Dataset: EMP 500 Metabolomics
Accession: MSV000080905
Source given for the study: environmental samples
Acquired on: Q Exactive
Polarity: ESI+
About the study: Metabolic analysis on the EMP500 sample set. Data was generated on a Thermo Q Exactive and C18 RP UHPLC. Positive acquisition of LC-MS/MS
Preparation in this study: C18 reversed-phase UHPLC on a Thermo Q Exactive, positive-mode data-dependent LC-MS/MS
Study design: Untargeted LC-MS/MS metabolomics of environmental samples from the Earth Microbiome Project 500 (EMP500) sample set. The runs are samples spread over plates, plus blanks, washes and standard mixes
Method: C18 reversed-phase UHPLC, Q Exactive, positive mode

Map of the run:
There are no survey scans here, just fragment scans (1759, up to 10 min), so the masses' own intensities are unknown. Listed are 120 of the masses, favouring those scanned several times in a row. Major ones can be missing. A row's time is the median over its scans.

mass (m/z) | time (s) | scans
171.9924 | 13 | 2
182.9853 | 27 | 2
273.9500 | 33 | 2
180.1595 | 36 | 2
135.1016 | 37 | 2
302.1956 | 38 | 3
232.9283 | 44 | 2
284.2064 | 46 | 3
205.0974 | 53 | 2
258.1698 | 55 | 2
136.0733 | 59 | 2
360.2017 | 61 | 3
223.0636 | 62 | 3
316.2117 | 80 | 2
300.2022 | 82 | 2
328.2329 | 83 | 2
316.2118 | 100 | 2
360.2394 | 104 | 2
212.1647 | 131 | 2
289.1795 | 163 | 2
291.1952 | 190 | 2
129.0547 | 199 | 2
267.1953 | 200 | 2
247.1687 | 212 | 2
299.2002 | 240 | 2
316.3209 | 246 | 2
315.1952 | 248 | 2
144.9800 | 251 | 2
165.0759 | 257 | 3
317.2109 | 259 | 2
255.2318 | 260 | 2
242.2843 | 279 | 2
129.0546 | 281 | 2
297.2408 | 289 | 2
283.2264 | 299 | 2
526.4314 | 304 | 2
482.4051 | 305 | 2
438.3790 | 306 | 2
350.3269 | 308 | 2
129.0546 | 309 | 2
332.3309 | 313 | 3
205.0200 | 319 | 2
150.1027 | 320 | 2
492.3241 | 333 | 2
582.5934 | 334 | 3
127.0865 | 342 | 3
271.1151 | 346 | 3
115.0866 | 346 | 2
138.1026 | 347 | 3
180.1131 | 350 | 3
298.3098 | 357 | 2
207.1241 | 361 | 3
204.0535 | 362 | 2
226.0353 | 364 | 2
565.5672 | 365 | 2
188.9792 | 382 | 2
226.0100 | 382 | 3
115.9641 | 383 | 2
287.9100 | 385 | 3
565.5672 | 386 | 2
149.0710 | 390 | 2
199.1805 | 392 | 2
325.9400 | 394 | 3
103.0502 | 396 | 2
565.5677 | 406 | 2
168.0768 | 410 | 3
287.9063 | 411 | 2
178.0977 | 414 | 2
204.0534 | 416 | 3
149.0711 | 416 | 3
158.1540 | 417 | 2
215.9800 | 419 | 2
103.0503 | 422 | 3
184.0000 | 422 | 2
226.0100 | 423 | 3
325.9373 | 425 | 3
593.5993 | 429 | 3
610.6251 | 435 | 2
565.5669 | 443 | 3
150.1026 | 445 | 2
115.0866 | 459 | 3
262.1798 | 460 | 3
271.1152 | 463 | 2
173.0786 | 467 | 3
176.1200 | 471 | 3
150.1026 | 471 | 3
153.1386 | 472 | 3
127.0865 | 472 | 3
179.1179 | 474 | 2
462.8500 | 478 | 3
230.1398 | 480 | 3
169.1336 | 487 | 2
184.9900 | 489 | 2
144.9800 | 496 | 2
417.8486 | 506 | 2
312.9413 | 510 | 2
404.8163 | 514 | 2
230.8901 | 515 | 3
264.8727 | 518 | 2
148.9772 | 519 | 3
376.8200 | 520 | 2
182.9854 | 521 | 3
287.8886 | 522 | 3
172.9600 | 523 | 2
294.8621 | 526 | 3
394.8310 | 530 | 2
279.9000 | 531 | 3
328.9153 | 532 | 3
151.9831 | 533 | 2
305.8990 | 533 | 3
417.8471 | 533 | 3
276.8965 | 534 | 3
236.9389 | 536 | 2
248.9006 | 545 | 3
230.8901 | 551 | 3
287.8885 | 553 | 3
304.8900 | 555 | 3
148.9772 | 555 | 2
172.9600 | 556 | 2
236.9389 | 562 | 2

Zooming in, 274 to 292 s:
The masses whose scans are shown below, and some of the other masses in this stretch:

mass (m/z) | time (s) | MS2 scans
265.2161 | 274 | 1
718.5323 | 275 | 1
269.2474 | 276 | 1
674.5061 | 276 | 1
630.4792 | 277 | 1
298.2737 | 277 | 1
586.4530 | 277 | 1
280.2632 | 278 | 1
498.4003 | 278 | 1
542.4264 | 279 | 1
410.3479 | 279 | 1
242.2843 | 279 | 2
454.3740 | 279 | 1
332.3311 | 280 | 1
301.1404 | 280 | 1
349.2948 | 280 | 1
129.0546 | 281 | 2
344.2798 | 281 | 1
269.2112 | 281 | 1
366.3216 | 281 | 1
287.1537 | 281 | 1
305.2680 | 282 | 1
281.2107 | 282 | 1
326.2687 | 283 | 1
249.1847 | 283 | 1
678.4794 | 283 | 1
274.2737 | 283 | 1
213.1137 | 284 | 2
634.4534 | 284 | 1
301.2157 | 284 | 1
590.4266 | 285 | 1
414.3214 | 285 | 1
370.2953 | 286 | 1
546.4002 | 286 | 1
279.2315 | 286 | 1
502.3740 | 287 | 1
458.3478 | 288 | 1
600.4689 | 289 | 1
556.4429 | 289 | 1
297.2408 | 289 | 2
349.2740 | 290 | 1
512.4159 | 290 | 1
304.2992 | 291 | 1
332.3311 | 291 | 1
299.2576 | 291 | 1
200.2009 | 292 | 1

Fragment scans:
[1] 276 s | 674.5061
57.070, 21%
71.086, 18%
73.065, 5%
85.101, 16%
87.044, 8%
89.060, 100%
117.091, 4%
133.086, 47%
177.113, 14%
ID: Fragment formulas: 133.086 C6H13O3+, 89.060 C4H9O2+, 71.086 C5H11+, 57.070 C4H9+. Tentatively CCCCCCCCCCCOCCOCCOCCOCCOCCOCCOCCOCCOCCOCCOCCO or a related isomer (C33H68O12, [M+NH4]+). Likely class: Organooxygen compounds.

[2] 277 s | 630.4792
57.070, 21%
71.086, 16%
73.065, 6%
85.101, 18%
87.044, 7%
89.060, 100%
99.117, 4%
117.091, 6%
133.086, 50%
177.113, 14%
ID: Peaks explained: 177.113 C8H17O4+, 133.086 C6H13O3+, 89.060 C4H9O2+, 85.101 C6H13+, 71.086 C5H11+, 57.070 C4H9+. Tentatively CCCCCCCCCCCOCCOCCOCCOCCOCCOCCOCCOCCOCCOCCO or a related isomer (C31H64O11, [M+NH4]+). Likely class: Organooxygen compounds.

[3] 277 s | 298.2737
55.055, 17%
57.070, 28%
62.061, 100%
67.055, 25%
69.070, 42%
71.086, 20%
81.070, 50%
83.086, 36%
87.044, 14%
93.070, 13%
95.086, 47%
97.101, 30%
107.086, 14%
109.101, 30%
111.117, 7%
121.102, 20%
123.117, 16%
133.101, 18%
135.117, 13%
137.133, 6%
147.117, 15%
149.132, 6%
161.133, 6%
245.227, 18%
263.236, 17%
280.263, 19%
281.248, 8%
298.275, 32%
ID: Assigned ions: 95.086 C7H11+, 81.070 C6H9+, 69.070 C5H9+, 62.061 C2H8NO+. NAE 16:1, C18H35NO2, [M+H]+; N-acylethanolamine by its class-specific fragments.

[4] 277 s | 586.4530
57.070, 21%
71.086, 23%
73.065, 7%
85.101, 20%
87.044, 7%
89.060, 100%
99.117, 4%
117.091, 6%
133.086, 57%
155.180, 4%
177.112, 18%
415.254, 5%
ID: Fragment formulas: 133.086 C6H13O3+, 89.060 C4H9O2+, 71.086 C5H11+. Tentatively CCCCCCCCCCCOCCOCCOCCOCCOCCOCCOCCOCCOCCO or a related isomer (C29H60O10, [M+NH4]+). Likely class: Organooxygen compounds.

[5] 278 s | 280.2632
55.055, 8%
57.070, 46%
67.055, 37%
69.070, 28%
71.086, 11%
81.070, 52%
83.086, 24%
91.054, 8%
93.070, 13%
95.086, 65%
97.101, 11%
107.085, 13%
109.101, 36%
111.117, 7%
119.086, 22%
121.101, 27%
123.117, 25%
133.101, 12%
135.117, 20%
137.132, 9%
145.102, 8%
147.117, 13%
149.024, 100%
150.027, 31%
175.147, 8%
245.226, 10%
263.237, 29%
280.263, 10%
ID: Elutes with scan 3, and together they fit one molecule, C18H35NO2, as [M+H]+ there and [M+H-H2O]+ here. The ion is then C18H34NO+.

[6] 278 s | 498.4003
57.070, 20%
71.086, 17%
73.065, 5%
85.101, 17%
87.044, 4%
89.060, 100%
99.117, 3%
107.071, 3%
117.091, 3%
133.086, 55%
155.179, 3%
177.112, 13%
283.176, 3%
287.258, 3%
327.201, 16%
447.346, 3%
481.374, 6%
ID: Peaks explained: 327.201 C14H31O8+, 133.086 C6H13O3+, 89.060 C4H9O2+, 85.101 C6H13+, 71.086 C5H11+, 57.070 C4H9+. Tentatively CCCCCCCCCCCOCCOCCOCCOCCOCCOCCOCCO or a related isomer (C25H52O8, [M+NH4]+). Likely class: Organooxygen compounds.

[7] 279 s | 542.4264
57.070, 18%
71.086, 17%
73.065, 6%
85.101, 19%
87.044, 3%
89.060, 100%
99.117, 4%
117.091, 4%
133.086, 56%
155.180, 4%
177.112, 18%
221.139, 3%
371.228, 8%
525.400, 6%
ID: Fragment formulas: 133.086 C6H13O3+, 89.060 C4H9O2+, 85.101 C6H13+. Tentatively CCCCCCCCCCCOCCOCCOCCOCCOCCOCCOCCOCCO or a related isomer (C27H56O9, [M+NH4]+). Likely class: Organooxygen compounds.

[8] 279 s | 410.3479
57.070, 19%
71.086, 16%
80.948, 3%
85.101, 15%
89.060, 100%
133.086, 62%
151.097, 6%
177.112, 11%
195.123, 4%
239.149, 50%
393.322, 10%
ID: Fragment formulas: 239.149 C10H23O6+, 85.101 C6H13+, 71.086 C5H11+, 57.070 C4H9+. Tentatively 2-[2-[2-[2-(2-undecoxyethoxy)ethoxy]ethoxy]ethoxy]ethanol, CCCCCCCCCCCOCCOCCOCCOCCOCCO or a related isomer (C21H44O6, [M+NH4]+). Likely class: Organooxygen compounds.

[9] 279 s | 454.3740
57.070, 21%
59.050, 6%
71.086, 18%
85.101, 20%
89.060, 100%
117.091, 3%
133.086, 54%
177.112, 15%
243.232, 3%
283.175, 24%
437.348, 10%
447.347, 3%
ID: Peaks explained: 283.175 C12H27O7+, 133.086 C6H13O3+, 89.060 C4H9O2+, 85.101 C6H13+, 71.086 C5H11+, 57.070 C4H9+. Tentatively CCCCCCCCCCCOCCOCCOCCOCCOCCOCCO or a related isomer (C23H48O7, [M+NH4]+). Likely class: Organooxygen compounds.

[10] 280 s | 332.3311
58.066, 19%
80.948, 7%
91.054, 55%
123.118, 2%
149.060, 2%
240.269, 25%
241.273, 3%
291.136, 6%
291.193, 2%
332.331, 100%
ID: Likely Benzyl-dimethyl-tetradecylammonium, CCCCCCCCCCCCCC[N+](C)(C)Cc1ccccc1 or a close isomer (C23H42N, [M]+). Likely class: Benzene and substituted derivatives.

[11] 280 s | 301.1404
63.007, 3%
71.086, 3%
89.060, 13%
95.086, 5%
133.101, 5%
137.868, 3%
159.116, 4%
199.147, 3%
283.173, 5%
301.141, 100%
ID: Fragments: 133.101 C10H13+, 95.086 C7H11+. Best ion formula, uncertain: C16H22NaO4+.

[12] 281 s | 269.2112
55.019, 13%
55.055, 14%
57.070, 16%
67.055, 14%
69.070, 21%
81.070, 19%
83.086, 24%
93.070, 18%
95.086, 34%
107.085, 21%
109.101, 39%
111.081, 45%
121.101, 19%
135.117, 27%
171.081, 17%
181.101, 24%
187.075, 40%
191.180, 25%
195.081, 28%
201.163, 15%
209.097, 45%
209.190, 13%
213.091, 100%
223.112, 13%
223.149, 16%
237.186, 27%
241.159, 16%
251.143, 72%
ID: Fragment formulas: 111.081 C7H11O+, 109.101 C8H13+, 95.086 C7H11+. Composition C16H29O3+; not identified further.
Possible structures for C16H28O3 [M+H]+ (probability):
COC(C)(C)CCCC(C)CC=CC(C)=CC(=O)O (31%)
COC(=O)C(C)CCC1(C)CCCC(C)(C)CC1=O (3%)
none of these (66%)

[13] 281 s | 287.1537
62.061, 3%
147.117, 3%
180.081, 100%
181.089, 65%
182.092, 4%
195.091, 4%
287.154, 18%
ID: Ion C20H19N2+, likely [M+H]+ of C20H18N2; structure open.

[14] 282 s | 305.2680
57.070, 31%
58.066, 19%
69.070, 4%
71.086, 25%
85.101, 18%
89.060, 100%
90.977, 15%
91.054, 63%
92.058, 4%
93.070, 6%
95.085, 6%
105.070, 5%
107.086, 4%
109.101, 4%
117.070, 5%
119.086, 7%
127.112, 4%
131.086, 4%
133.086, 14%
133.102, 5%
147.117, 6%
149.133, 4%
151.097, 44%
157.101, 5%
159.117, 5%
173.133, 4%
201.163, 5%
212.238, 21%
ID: Assigned ions: 151.097 C6H15O4+, 91.054 C7H7+. Tentatively 2-[2-(2-undecoxyethoxy)ethoxy]ethanol, CCCCCCCCCCCOCCOCCOCCO or a related isomer (C17H36O4, [M+H]+). Likely class: Organooxygen compounds.

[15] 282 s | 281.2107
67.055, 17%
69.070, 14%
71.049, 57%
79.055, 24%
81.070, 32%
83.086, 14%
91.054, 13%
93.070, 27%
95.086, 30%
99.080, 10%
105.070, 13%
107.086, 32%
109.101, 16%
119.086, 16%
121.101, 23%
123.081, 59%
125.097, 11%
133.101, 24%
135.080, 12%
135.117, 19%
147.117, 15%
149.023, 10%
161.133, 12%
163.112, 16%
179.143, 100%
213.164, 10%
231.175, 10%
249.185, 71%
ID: Peaks explained: 249.185 C16H25O2+, 179.143 C12H19O+, 123.081 C8H11O+, 71.049 C4H7O+. Composition C17H29O3+; not identified further.

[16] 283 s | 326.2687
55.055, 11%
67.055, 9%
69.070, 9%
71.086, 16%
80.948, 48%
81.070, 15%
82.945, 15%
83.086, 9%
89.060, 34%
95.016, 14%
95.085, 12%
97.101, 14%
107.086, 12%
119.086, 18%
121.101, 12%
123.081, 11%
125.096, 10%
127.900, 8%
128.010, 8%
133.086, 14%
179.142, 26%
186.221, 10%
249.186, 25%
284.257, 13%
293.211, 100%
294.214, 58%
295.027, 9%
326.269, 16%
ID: Composition C19H36NO3+; not identified further. This scan alone may not settle the call.

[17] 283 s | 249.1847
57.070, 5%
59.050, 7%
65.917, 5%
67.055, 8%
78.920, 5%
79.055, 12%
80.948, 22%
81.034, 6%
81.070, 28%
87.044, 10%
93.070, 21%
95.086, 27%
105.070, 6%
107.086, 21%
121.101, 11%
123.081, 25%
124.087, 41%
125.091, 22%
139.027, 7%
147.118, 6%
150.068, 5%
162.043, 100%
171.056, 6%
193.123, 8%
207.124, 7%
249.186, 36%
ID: Fragments: 123.081 C8H11O+, 95.086 C7H11+, 81.070 C6H9+. Ion C16H25O2+, likely [M+H]+ of C16H24O2; structure open.

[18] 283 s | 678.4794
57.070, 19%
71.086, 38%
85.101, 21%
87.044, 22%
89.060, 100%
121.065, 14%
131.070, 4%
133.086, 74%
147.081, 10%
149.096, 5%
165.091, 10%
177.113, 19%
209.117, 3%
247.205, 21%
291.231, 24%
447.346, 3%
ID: Assigned ions: 291.231 C19H31O2+, 133.086 C6H13O3+, 89.060 C4H9O2+, 87.044 C4H7O2+, 85.101 C6H13+, 71.086 C5H11+. Ion C35H68NO11+, likely [M+NH4]+ of C35H64O11; structure open. Likely class: Phenol ethers.
Possible structures for C35H64O11 [M+NH4]+ (probability):
CCCCCCCCCc1ccc(OCCOCCOCCOCCOCCOCCOCCOCCOCCOCCO)cc1 (29%)
CCCCCCC(C)(C)c1ccc(OCCOCCOCCOCCOCCOCCOCCOCCOCCOCCO)cc1 (14%)
CC(C)C(C)CC(C)(C)c1ccc(OCCOCCOCCOCCOCCOCCOCCOCCOCCOCCO)cc1 (6%)
CC(C)CCCCCCc1ccc(OCCOCCOCCOCCOCCOCCOCCOCCOCCOCCO)cc1 (3%)
none of these (48%)

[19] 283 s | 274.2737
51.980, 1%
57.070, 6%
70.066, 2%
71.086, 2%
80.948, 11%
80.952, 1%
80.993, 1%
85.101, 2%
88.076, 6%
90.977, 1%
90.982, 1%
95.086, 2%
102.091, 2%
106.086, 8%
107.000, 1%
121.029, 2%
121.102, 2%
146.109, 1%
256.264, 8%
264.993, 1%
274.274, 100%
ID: Assigned product ions: 256.264 C16H34NO+, 121.102 C9H13+, 95.086 C7H11+, 85.101 C6H13+, 71.086 C5H11+, 57.070 C4H9+. Composition C16H36NO2+; not identified further. Likely class: Fatty Acyls.

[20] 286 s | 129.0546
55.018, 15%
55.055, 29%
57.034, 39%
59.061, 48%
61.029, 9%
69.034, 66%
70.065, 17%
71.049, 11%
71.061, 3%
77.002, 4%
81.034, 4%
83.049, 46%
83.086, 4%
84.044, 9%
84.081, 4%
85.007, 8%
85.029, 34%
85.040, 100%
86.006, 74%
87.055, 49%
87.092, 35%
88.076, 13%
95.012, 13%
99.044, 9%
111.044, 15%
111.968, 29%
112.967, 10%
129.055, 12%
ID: Neutral losses: H2O to 111.044, CH2O2 to 83.049, C2H4O2 to 69.034, C2H2O3 to 55.055. Fragments with one fitting formula: 87.055 C3H7N2O+, 85.040 C3H5N2O+, 83.049 C5H7O+, 69.034 C4H5O+, 59.061 C2H7N2+.

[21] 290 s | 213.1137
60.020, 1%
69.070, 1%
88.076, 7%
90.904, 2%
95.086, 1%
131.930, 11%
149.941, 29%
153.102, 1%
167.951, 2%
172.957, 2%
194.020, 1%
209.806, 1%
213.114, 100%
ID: Likely inorganic or metal-containing ion.

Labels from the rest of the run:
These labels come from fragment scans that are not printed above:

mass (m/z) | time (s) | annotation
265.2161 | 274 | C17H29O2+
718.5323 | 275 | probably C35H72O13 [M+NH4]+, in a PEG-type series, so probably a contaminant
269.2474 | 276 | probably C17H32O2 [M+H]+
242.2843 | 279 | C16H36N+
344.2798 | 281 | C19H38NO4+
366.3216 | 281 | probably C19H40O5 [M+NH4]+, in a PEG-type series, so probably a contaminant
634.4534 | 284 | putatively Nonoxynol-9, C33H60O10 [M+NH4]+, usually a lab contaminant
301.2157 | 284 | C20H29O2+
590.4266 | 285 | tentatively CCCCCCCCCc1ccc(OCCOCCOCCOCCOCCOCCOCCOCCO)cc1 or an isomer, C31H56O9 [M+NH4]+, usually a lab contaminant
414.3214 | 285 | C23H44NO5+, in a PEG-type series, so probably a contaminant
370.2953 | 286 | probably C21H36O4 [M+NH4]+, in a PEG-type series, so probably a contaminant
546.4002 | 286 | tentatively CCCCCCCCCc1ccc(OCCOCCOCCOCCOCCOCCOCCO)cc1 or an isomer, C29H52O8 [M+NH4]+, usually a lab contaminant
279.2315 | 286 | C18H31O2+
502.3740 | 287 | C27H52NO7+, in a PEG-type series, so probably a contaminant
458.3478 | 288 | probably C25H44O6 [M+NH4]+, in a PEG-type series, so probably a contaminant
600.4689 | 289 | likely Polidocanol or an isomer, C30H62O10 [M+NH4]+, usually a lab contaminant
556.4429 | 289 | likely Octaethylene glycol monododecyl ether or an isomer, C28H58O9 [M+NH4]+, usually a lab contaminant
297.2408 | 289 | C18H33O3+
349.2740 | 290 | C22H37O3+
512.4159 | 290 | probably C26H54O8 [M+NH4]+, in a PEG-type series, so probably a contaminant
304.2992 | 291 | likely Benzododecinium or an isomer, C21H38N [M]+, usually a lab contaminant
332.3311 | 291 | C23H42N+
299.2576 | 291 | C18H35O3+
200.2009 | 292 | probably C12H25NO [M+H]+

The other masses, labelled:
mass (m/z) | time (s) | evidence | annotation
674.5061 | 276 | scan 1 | tentatively CCCCCCCCCCCOCCOCCOCCOCCOCCOCCOCCOCCOCCOCCOCCO or an isomer, C33H68O12 [M+NH4]+, usually a lab contaminant
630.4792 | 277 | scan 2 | tentatively CCCCCCCCCCCOCCOCCOCCOCCOCCOCCOCCOCCOCCOCCO or an isomer, C31H64O11 [M+NH4]+, usually a lab contaminant
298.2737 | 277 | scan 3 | NAE 16:1, C18H35NO2 [M+H]+
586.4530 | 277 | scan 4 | tentatively CCCCCCCCCCCOCCOCCOCCOCCOCCOCCOCCOCCOCCO or an isomer, C29H60O10 [M+NH4]+, usually a lab contaminant
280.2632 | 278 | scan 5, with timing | probably [M+H-H2O]+ of the molecule that gives 298.2737 (NAE 16:1)
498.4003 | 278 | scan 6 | tentatively CCCCCCCCCCCOCCOCCOCCOCCOCCOCCOCCO or an isomer, C25H52O8 [M+NH4]+, usually a lab contaminant
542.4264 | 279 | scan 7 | tentatively CCCCCCCCCCCOCCOCCOCCOCCOCCOCCOCCOCCO or an isomer, C27H56O9 [M+NH4]+, usually a lab contaminant
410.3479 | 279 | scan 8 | tentatively 2-[2-[2-[2-(2-undecoxyethoxy)ethoxy]ethoxy]ethoxy]ethanol or an isomer, C21H44O6 [M+NH4]+, usually a lab contaminant
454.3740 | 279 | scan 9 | tentatively CCCCCCCCCCCOCCOCCOCCOCCOCCOCCO or an isomer, C23H48O7 [M+NH4]+, usually a lab contaminant
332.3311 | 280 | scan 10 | likely Benzyl-dimethyl-tetradecylammonium or an isomer, C23H42N [M]+, usually a lab contaminant
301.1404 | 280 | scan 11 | tentatively C16H22NaO4+
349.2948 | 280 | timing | probably [M+H]+ of the molecule that gives 366.3216 (C19H40O5), in a PEG-type series, so probably a contaminant
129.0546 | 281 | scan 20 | unknown
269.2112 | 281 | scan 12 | C16H29O3+
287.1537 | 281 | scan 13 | probably C20H18N2 [M+H]+
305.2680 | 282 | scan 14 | tentatively 2-[2-(2-undecoxyethoxy)ethoxy]ethanol or an isomer, C17H36O4 [M+H]+, usually a lab contaminant
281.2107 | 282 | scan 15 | C17H29O3+
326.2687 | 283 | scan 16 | probably C19H36NO3+, in a PEG-type series, so probably a contaminant
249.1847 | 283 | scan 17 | probably C16H24O2 [M+H]+
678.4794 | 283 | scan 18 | probably C35H64O11 [M+NH4]+, in a PEG-type series, so probably a contaminant
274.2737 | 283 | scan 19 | C16H36NO2+
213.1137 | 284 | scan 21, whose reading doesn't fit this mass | unknown

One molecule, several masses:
- At 277 s, 2 masses probably come from one molecule, NAE 16:1 (C18H35NO2): 298.2737 [M+H]+ and 280.2632 [M+H-H2O]+.
- At 281 s, 2 masses probably come from one molecule, C19H40O5, in a PEG-type series, so probably a contaminant: 366.3216 [M+NH4]+ and 349.2948 [M+H]+.